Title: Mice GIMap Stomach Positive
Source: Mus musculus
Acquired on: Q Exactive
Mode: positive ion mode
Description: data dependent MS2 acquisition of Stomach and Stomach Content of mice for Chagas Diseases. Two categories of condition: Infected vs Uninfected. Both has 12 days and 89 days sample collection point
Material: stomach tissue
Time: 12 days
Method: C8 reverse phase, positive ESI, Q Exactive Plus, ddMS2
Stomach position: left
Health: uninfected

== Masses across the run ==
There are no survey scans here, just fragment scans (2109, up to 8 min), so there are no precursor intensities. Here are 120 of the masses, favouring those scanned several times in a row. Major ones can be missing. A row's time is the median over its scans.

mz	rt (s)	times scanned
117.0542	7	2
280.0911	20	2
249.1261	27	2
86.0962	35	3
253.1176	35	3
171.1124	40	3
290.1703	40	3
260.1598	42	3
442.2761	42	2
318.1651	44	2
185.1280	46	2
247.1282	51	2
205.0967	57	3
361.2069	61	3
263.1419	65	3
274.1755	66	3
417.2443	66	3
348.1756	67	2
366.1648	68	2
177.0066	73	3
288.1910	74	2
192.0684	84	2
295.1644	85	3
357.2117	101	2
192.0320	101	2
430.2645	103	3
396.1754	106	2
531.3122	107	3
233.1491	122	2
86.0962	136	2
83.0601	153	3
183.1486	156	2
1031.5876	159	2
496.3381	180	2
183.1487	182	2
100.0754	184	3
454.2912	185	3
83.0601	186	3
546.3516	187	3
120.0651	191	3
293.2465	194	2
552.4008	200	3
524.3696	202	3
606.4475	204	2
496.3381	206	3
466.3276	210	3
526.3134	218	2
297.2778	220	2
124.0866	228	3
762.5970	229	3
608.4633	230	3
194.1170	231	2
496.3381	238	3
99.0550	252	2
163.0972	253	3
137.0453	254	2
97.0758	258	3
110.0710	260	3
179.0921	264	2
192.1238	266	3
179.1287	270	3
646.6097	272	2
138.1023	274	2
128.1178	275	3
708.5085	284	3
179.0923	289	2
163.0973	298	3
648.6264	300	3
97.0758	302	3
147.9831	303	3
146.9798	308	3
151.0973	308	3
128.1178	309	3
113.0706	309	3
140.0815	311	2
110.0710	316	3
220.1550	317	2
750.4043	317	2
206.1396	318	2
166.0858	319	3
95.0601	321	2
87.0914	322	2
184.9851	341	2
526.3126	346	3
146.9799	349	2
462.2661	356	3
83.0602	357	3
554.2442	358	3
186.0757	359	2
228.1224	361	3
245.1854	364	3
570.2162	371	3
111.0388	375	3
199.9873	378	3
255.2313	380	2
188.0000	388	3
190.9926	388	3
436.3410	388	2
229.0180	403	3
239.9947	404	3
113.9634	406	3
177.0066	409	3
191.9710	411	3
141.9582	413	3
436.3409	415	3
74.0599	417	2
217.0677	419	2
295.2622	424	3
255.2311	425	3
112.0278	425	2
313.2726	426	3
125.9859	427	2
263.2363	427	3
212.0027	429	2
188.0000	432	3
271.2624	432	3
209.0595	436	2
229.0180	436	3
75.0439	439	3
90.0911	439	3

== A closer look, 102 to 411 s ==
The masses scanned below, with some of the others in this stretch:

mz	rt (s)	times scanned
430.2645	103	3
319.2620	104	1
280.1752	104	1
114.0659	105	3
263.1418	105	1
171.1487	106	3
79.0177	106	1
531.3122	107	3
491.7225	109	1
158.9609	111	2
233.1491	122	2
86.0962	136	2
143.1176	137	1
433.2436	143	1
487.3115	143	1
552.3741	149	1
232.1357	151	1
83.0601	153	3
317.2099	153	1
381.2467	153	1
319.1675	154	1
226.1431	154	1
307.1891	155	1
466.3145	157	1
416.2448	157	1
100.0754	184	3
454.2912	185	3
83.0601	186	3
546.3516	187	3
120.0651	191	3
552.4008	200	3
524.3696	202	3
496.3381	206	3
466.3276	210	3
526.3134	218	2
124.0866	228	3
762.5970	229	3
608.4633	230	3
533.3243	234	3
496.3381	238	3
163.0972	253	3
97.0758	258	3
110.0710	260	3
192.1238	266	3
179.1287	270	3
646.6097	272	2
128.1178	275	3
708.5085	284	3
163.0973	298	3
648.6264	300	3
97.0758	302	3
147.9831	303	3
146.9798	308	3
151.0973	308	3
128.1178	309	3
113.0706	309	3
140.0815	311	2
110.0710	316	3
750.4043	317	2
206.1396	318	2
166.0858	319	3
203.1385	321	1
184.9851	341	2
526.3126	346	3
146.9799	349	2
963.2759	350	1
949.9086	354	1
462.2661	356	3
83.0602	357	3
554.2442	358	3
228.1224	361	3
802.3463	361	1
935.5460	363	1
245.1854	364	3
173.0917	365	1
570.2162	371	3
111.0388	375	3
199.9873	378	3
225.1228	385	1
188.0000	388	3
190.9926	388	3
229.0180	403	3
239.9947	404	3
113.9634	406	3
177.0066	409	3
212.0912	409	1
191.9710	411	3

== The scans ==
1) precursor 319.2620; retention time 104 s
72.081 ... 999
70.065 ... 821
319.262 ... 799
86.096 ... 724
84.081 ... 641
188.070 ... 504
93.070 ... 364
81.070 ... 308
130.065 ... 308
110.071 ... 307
Fragments with one fitting formula: 110.071 C5H8N3+, 93.070 C7H9+, 86.096 C5H12N+, 84.081 C5H10N+, 81.070 C6H9+, 72.081 C4H10N+, 70.065 C4H8N+. Often a marker: 110.071 (histidine immonium), 86.096 (leucine or isoleucine immonium), 84.081 (lysine or pipecolate immonium); isomers are possible.

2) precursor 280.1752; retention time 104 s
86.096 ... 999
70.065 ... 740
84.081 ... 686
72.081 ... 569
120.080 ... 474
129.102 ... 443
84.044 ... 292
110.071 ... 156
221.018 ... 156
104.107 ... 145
Fragments with one fitting formula: 129.102 C6H13N2O+, 110.071 C5H8N3+, 104.107 C5H14NO+, 86.096 C5H12N+, 84.081 C5H10N+, 72.081 C4H10N+, 70.065 C4H8N+. Often a marker: 110.071 (histidine immonium), 86.096 (leucine or isoleucine immonium), 84.081 (lysine or pipecolate immonium); isomers are possible. Candidate ion formulas, none certain: C12H26NO6+ 0.08.

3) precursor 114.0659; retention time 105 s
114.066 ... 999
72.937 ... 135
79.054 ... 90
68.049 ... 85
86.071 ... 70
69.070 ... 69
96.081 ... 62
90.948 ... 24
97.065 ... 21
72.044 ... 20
The ion is C4H8N3O+. This scan alone may not settle the call.

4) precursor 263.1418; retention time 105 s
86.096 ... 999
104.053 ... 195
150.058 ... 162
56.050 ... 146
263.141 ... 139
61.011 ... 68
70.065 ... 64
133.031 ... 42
Likely formula C11H22N2O3S ([M+H]+, ion C11H23N2O3S+). Estimated probability 0.94. Likely class: Carboxylic acids and derivatives.
Annotated peaks:
- 56.050 C3H6N+
- 61.011 C2H5S+
- 70.065 C4H8N+ loss of C7H15NO3S
- 86.096 C5H12N+ loss of C6H11NO3S
- 104.053 C4H10NS+ loss of C7H13NO3
- 133.031 C5H9O2S+ loss of C6H14N2O
- 150.058 C5H12NO2S+ loss of C6H11NO
- 263.141 C11H23N2O3S+ (precursor)
Possible structures for C11H22N2O3S [M+H]+ (probability):
- Leu-met, CSCCC(NC(=O)C(N)CC(C)C)C(=O)O (0.17)
- H-Ile-Met-OH, CCC(C)C(N)C(=O)NC(CCSC)C(=O)O (0.07)
- other (0.76)

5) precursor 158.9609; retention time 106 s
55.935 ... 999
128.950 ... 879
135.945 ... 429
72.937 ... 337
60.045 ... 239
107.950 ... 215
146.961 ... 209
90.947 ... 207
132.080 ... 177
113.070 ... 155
Reads as iron adduct ion (FeC3H5NO3+). Estimated probability 0.97.

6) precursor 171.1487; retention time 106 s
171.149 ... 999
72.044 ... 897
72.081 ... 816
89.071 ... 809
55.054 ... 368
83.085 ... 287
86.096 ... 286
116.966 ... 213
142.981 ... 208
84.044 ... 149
Likely formula C9H18N2O ([M+H]+, ion C9H19N2O+). Estimated probability 0.89.
Annotated peaks:
- 55.054 C4H7+ loss of C5H12N2O
- 72.044 C3H6NO+ loss of C6H13N
- 72.081 C4H10N+ loss of C5H9NO
- 83.085 C6H11+ loss of C3H8N2O
- 84.044 C4H6NO+ loss of C5H13N
- 86.096 C5H12N+ loss of C4H7NO
- 89.071 C3H9N2O+ loss of C6H10
- 171.149 C9H19N2O+ (precursor)
Possible structures for C9H18N2O [M+H]+ (probability):
- 3-Cyclohexyl-1,1-dimethylurea, CN(C)C(=O)NC1CCCCC1 (0.15)
- [(E)-hex-2-enyl] N,N-dimethylcarbamimidate, CCCC=CCOC(=N)N(C)C (0.04)
- other (0.81)

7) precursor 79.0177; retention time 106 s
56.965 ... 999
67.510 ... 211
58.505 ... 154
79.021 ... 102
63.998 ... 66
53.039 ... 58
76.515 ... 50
The ion is C5H3O+. This ion alone may not settle the call. Some main peaks are unassigned, so the spectrum may be mixed.

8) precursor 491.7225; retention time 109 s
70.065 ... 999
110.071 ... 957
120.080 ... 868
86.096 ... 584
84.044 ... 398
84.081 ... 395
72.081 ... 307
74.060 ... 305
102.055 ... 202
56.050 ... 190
Fragments with one fitting formula: 120.080 C8H10N+, 110.071 C5H8N3+, 102.055 C4H8NO2+, 86.096 C5H12N+, 84.081 C5H10N+, 84.044 C4H6NO+, 74.060 C3H8NO+, 72.081 C4H10N+, 70.065 C4H8N+, 56.050 C3H6N+. Often a marker: 120.080 (phenylalanine immonium), 110.071 (histidine immonium), 86.096 (leucine or isoleucine immonium); isomers are possible.

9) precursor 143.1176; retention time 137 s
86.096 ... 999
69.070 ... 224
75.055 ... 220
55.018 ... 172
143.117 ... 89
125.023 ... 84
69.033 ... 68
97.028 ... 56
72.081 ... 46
Likely formula C7H14N2O ([M+H]+, ion C7H15N2O+). Estimated probability 0.83. Likely class: Carboxylic acids and derivatives.
Annotated peaks:
- 55.018 C3H3O+ loss of C4H12N2
- 69.033 C4H5O+ loss of C3H10N2
- 69.070 C5H9+ loss of C2H6N2O
- 72.081 C4H10N+ loss of C3H5NO
- 75.055 C2H7N2O+ loss of C5H8
- 86.096 C5H12N+ loss of C2H3NO
- 143.117 C7H15N2O+ (precursor)

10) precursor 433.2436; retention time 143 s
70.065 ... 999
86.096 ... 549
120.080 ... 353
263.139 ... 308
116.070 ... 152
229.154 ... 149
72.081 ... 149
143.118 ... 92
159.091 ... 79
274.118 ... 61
Likely formula C22H32N4O5 ([M+H]+, ion C22H33N4O5+). Estimated probability 0.99. Likely class: Polypeptides.
Annotated peaks:
- 70.065 C4H8N+
- 72.081 C4H10N+
- 86.096 C5H12N+
- 116.070 C5H10NO2+
- 120.080 C8H10N+
- 143.118 C7H15N2O+
- 159.091 C10H11N2+
- 229.154 C11H21N2O3+
- 263.139 C14H19N2O3+ loss of C8H14N2O2
- 274.118 C14H16N3O3+ loss of C8H17NO2
Possible structures for C22H32N4O5 [M+H]+ (probability):
- CCC(C)C(NC(=O)CN)C(=O)N1CCCC1C(=O)NC(Cc1ccccc1)C(=O)O (in silico) (0.08)
- CCC(C)C(N)C(=O)NCC(=O)N1CCCC1C(=O)NC(Cc1ccccc1)C(=O)O (in silico) (0.03)
- other (0.89)

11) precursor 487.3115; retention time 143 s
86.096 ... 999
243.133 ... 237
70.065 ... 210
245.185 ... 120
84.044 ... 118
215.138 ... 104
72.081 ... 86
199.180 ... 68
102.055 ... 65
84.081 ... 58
Likely formula C23H42N4O7 ([M+H]+, ion C23H43N4O7+). Estimated probability 0.95.
Annotated peaks:
- 70.065 C4H8N+
- 72.081 C4H10N+
- 84.044 C4H6NO+
- 84.081 C5H10N+
- 86.096 C5H12N+
- 102.055 C4H8NO2+
- 199.180 C11H23N2O+
- 215.138 C10H19N2O3+
- 243.133 C11H19N2O4+
- 245.185 C12H25N2O3+

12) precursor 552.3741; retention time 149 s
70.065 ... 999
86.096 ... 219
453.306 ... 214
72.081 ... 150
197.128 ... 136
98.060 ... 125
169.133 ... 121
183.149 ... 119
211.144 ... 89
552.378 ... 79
Likely formula C28H49N5O6 ([M+H]+, ion C28H50N5O6+). Estimated probability 0.99. Likely class: Polypeptides.
Annotated peaks:
- 70.065 C4H8N+
- 72.081 C4H10N+
- 86.096 C5H12N+
- 98.060 C5H8NO+
- 169.133 C9H17N2O+
- 183.149 C10H19N2O+
- 197.128 C10H17N2O2+
- 211.144 C11H19N2O2+
- 453.306 C23H41N4O5+ loss of C5H9NO
- 552.378 C28H50N5O6+ (precursor)

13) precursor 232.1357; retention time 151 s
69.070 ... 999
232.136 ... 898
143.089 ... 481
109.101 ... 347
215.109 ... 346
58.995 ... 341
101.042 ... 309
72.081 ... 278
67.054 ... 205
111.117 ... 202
Likely formula C11H21NO2S ([M+H]+, ion C11H22NO2S+). Estimated probability 0.96. Likely class: Carboxylic acids and derivatives.
Annotated peaks:
- 58.995 C2H3S+ loss of C9H19NO2
- 67.054 C5H7+ loss of C6H15NO2S
- 69.070 C5H9+ loss of C6H13NO2S
- 72.081 C4H10N+ loss of C7H12O2S
- 101.042 C5H9S+ loss of C6H13NO2
- 109.101 C8H13+ loss of C3H9NO2S
- 111.117 C8H15+ loss of C3H7NO2S
- 143.089 C8H15S+ loss of C3H7NO2
- 215.109 C11H19O2S+ loss of NH3
- 232.136 C11H22NO2S+ (precursor)
Possible structures for C11H21NO2S [M+H]+ (probability):
- 2-heptan-3-yl-1,3-thiazolidine-4-carboxylic acid, CCCCC(CC)C1NC(C(=O)O)CS1 (0.29)
- 2-heptyl-1,3-thiazolidine-4-carboxylic acid, CCCCCCCC1NC(C(=O)O)CS1 (0.18)
- CCCCCC(C)C1NC(C(=O)O)CS1 (in silico) (0.03)
- other (0.50)

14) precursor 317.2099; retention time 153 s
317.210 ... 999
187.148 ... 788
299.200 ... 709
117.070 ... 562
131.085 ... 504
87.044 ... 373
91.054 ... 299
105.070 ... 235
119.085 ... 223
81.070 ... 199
Precursor ion composition C20H29O3+; no structure assigned.
Annotated peaks:
- 81.070 C6H9+
- 87.044 C4H7O2+
- 91.054 C7H7+
- 105.070 C8H9+
- 117.070 C9H9+
- 119.085 C9H11+ loss of C11H18O3
- 131.085 C10H11+ loss of C10H18O3
- 187.148 C14H19+ loss of C6H10O3
- 299.200 C20H27O2+ loss of H2O
- 317.210 C20H29O3+ (precursor)

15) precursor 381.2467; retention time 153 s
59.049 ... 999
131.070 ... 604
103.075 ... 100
Likely formula C18H36O8 ([M+H]+, ion C18H37O8+). Estimated probability 0.95. Likely class: Organooxygen compounds.
Annotated peaks:
- 59.049 C3H7O+
- 103.075 C5H11O2+
- 131.070 C6H11O3+
Possible structures for C18H36O8 [M+H]+ (probability):
- CC(O)COC(C)COC(C)COC(C)COC(C)COC(C)C(=O)O (in silico) (0.18)
- CC(O)COC(C)COC(C)COC(C)C(=O)OC(C)COC(C)CO (0.05)
- CC(O)COC(C)COC(C)COC(C)COC(C)COCCC(=O)O (0.03)
- other (0.74)

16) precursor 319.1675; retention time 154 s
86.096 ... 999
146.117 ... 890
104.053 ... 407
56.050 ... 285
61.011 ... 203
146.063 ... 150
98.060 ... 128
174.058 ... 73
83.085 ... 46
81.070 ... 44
Likely formula C14H26N2O4S ([M+H]+, ion C14H27N2O4S+). Estimated probability 0.98. Likely class: Carboxylic acids and derivatives.
Annotated peaks:
- 56.050 C3H6N+
- 61.011 C2H5S+
- 81.070 C6H9+
- 83.085 C6H11+
- 86.096 C5H12N+
- 98.060 C5H8NO+
- 104.053 C4H10NS+
- 146.063 C6H12NOS+ loss of C8H15NO3
- 146.117 C7H16NO2+ loss of C7H11NO2S
- 174.058 C7H12NO2S+ loss of C7H15NO2
Possible structures for C14H26N2O4S [M+H]+ (probability):
- COC(=O)C(CC(C)C)NC(=O)C(CCSC)NC(C)=O (in silico) (0.20)
- other (0.80)

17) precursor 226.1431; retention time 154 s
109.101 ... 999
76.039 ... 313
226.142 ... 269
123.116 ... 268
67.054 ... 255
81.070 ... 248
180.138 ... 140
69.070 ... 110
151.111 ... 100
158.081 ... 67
The ion is C12H20NO3+. Estimated probability 1.00. Likely class: Carboxylic acids and derivatives.
Annotated peaks:
- 67.054 C5H7+ loss of C7H13NO3
- 69.070 C5H9+ loss of C7H11NO3
- 76.039 C2H6NO2+ loss of C10H14O
- 81.070 C6H9+ loss of C6H11NO3
- 109.101 C8H13+ loss of C4H7NO3
- 123.116 C9H15+ loss of C3H5NO3
- 151.111 C10H15O+ loss of C2H5NO2
- 158.081 C7H12NO3+ loss of C5H8
- 180.138 C11H18NO+ loss of CH2O2
- 226.142 C12H20NO3+ (precursor)

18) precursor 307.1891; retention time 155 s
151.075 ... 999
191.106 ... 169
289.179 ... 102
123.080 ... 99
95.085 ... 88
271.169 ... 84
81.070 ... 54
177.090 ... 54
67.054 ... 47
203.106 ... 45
The ion is C18H27O4+. May be an in-source fragment. Estimated probability 1.00.
Annotated peaks:
- 67.054 C5H7+
- 81.070 C6H9+
- 95.085 C7H11+
- 123.080 C8H11O+ loss of C10H16O3
- 151.075 C9H11O2+ loss of C9H16O2
- 177.090 C11H13O2+ loss of C7H14O2
- 191.106 C12H15O2+ loss of C6H12O2
- 203.106 C13H15O2+ loss of C5H12O2
- 271.169 C18H23O2+ loss of 2 H2O
- 289.179 C18H25O3+ loss of H2O

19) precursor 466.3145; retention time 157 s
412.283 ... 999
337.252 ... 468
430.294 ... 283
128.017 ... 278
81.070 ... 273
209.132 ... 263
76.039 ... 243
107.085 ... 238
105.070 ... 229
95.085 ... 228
[M+H]+ of glycocholic acid (C26H43NO6); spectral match. CC(CCC(=O)NCC(=O)O)C1CCC2C3C(O)CC4CC(O)CCC4(C)C3CC(O)C12C. Compound class: Lipids and lipid-like molecules > Steroids and steroid derivatives.
Annotated peaks:
- 76.039 C2H6NO2+
- 81.070 C6H9+
- 95.085 C7H11+
- 105.070 C8H9+
- 107.085 C8H11+
- 209.132 C16H17+
- 337.252 C24H33O+
- 412.283 C26H38NO3+ loss of 3 H2O
- 430.294 C26H40NO4+ loss of 2 H2O

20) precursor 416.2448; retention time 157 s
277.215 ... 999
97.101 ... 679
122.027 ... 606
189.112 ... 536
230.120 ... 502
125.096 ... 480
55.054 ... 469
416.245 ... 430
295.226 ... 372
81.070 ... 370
Ion formula probably C21H38NO5S+. Estimated probability 0.71.
Annotated peaks:
- 55.054 C4H7+
- 81.070 C6H9+
- 97.101 C7H13+
- 122.027 C3H8NO2S+
- 125.096 C8H13O+
- 189.112 C9H17O4+
- 230.120 C11H20NO2S+ loss of C10H18O3
- 277.215 C18H29O2+ loss of C3H9NO3S
- 295.226 C18H31O3+ loss of C3H7NO2S
- 416.245 C21H38NO5S+ (precursor)
Possible structures for C21H37NO5S [M+H]+ (probability):
- CCCCCC=CC(CC(=O)CCCCCCCC(=O)O)SCC(N)C(=O)O (in silico) (0.15)
- other (0.85)

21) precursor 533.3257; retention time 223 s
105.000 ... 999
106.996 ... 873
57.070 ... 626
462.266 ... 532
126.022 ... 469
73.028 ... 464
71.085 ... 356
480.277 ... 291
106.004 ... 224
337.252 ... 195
Likely Taurocholic acid, CC(CCC(=O)NCCS(=O)(=O)O)C1CCC2C3C(O)CC4CC(O)CCC4(C)C3CC(O)C12C or a close isomer (C26H45NO7S, [M+NH4]+). Estimated probability 0.74. Likely class: Steroids and steroid derivatives.
Annotated peaks:
- 57.070 C4H9+
- 71.085 C5H11+
- 73.028 C3H5O2+
- 105.000 C3H5O2S+
- 126.022 C2H8NO3S+
- 337.252 C24H33O+
- 462.266 C26H40NO4S+
- 480.277 C26H42NO5S+ loss of 2 H2O + NH3

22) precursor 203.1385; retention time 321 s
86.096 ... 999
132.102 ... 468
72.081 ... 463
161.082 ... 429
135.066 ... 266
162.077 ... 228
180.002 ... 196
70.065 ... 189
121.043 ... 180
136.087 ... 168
Candidate ion formulas, none certain: C9H19N2O3+ 0.59. The first would be C9H18N2O3 as [M+H]+. If C9H19N2O3+: fragment formulas: 132.102 C6H14NO2+, 86.096 C5H12N+, 72.081 C4H10N+, 70.065 C4H8N+.

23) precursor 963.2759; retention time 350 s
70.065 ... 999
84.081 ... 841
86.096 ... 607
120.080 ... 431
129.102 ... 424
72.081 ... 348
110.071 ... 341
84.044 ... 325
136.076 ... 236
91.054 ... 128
Fragments with one fitting formula: 136.076 C8H10NO+, 129.102 C6H13N2O+, 120.080 C8H10N+, 110.071 C5H8N3+, 91.054 C7H7+, 86.096 C5H12N+, 84.081 C5H10N+, 84.044 C4H6NO+, 72.081 C4H10N+, 70.065 C4H8N+. Often a marker: 136.076 (tyrosine immonium), 120.080 (phenylalanine immonium), 110.071 (histidine immonium); isomers are possible.

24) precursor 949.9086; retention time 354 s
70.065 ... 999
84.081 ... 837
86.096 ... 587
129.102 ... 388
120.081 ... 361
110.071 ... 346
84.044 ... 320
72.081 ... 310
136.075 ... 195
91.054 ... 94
Fragments with one fitting formula: 136.075 C8H10NO+, 129.102 C6H13N2O+, 120.081 C8H10N+, 110.071 C5H8N3+, 91.054 C7H7+, 86.096 C5H12N+, 84.081 C5H10N+, 84.044 C4H6NO+, 72.081 C4H10N+, 70.065 C4H8N+. Often a marker: 136.075 (tyrosine immonium), 120.081 (phenylalanine immonium), 110.071 (histidine immonium); isomers are possible.

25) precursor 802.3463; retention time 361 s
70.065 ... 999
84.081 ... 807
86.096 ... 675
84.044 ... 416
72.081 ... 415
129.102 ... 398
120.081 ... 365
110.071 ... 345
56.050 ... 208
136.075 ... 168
Fragments with one fitting formula: 136.075 C8H10NO+, 129.102 C6H13N2O+, 120.081 C8H10N+, 110.071 C5H8N3+, 86.096 C5H12N+, 84.081 C5H10N+, 84.044 C4H6NO+, 72.081 C4H10N+, 70.065 C4H8N+, 56.050 C3H6N+. Often a marker: 136.075 (tyrosine immonium), 120.081 (phenylalanine immonium), 110.071 (histidine immonium); isomers are possible.

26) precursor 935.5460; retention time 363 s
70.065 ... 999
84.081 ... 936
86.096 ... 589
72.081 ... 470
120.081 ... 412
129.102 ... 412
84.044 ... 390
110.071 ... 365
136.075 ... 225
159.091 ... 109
Fragments with one fitting formula: 159.091 C10H11N2+, 136.075 C8H10NO+, 129.102 C6H13N2O+, 120.081 C8H10N+, 110.071 C5H8N3+, 86.096 C5H12N+, 84.081 C5H10N+, 84.044 C4H6NO+, 72.081 C4H10N+, 70.065 C4H8N+. Often a marker: 136.075 (tyrosine immonium), 120.081 (phenylalanine immonium), 110.071 (histidine immonium); isomers are possible.

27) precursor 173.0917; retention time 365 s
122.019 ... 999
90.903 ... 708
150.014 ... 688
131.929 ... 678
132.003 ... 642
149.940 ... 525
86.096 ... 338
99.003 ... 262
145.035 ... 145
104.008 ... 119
Ion formula probably C7H13N2O3+. Some main peaks are unassigned, so the spectrum may be mixed.

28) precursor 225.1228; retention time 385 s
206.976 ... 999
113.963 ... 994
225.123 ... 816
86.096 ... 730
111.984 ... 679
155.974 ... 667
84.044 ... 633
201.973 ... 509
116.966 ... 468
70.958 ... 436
Ion formula probably C11H17N2O3+. This ion alone may not settle the call. Some main peaks are unassigned, so the spectrum may be mixed.

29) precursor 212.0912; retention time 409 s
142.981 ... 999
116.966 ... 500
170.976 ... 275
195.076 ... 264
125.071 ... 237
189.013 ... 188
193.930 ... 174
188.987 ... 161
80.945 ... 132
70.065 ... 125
Ion formula probably C10H14NO4+. This ion alone may not settle the call. Some main peaks are unassigned, so the spectrum may be mixed.

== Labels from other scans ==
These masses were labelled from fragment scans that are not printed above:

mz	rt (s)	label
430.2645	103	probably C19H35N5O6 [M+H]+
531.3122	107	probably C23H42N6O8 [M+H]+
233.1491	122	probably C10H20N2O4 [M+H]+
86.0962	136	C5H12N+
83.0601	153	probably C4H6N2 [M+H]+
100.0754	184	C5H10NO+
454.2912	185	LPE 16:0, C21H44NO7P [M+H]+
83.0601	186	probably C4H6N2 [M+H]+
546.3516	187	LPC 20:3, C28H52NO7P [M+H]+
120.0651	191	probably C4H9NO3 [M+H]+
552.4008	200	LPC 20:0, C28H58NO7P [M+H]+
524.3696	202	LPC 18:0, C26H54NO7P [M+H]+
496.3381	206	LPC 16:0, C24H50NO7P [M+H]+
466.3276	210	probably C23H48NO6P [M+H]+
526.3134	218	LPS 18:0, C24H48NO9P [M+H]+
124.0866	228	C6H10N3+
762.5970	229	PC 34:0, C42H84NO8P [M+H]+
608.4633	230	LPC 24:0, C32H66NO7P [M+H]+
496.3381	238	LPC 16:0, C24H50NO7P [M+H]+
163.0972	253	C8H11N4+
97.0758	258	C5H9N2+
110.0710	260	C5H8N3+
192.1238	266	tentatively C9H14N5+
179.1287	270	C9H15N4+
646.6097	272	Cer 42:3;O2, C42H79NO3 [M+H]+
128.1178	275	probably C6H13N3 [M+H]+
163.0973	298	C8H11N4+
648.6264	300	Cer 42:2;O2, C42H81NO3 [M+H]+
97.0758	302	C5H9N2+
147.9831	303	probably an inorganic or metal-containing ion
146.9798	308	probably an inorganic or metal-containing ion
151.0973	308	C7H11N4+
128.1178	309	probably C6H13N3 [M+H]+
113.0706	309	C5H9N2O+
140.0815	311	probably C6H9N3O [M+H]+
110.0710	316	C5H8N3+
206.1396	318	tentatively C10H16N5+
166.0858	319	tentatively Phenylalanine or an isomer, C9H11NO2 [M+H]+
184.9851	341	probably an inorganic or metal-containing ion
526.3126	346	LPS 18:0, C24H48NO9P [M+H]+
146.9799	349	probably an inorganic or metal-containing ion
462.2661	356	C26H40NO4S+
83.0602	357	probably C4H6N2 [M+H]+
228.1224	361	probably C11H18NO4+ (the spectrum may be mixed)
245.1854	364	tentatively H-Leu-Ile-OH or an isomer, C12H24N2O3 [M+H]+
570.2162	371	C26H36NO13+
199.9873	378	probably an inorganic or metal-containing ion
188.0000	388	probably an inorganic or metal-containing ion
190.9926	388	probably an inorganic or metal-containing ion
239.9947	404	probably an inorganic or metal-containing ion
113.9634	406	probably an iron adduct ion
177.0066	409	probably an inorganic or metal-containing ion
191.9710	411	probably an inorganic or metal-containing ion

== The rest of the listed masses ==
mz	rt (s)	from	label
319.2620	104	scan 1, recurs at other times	not assigned (perhaps background, or a peak's tail)
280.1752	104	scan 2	not assigned
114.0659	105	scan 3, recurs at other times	probably C4H8N3O+ (perhaps background, or a peak's tail)
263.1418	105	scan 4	probably C11H22N2O3S [M+H]+
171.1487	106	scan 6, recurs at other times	probably C9H18N2O [M+H]+ (perhaps background, or a peak's tail)
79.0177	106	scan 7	probably C5H3O+ (the spectrum may be mixed)
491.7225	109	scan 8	not assigned
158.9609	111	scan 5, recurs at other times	probably an iron adduct ion (perhaps background, or a peak's tail)
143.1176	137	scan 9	probably C7H14N2O [M+H]+
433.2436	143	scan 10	probably C22H32N4O5 [M+H]+
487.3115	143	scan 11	probably C23H42N4O7 [M+H]+
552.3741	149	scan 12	probably C28H49N5O6 [M+H]+
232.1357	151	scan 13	probably C11H21NO2S [M+H]+
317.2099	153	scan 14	C20H29O3+
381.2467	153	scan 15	probably C18H36O8 [M+H]+
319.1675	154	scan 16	probably C14H26N2O4S [M+H]+
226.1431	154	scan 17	C12H20NO3+
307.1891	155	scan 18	C18H27O4+
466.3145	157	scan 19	putatively glycocholic acid, C26H43NO6 [M+H]+
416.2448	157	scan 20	tentatively C21H38NO5S+
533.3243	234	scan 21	likely Taurocholic acid or an isomer, C26H45NO7S [M+NH4]+
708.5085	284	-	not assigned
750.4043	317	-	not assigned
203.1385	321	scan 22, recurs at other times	not assigned (perhaps background, or a peak's tail)
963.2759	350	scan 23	not assigned
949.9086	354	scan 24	not assigned
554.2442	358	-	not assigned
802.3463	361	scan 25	not assigned
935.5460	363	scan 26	not assigned
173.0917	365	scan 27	tentatively C7H13N2O3+ (the spectrum may be mixed)
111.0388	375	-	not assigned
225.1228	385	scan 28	tentatively C11H17N2O3+ (the spectrum may be mixed)
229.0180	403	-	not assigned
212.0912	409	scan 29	tentatively C10H14NO4+ (the spectrum may be mixed)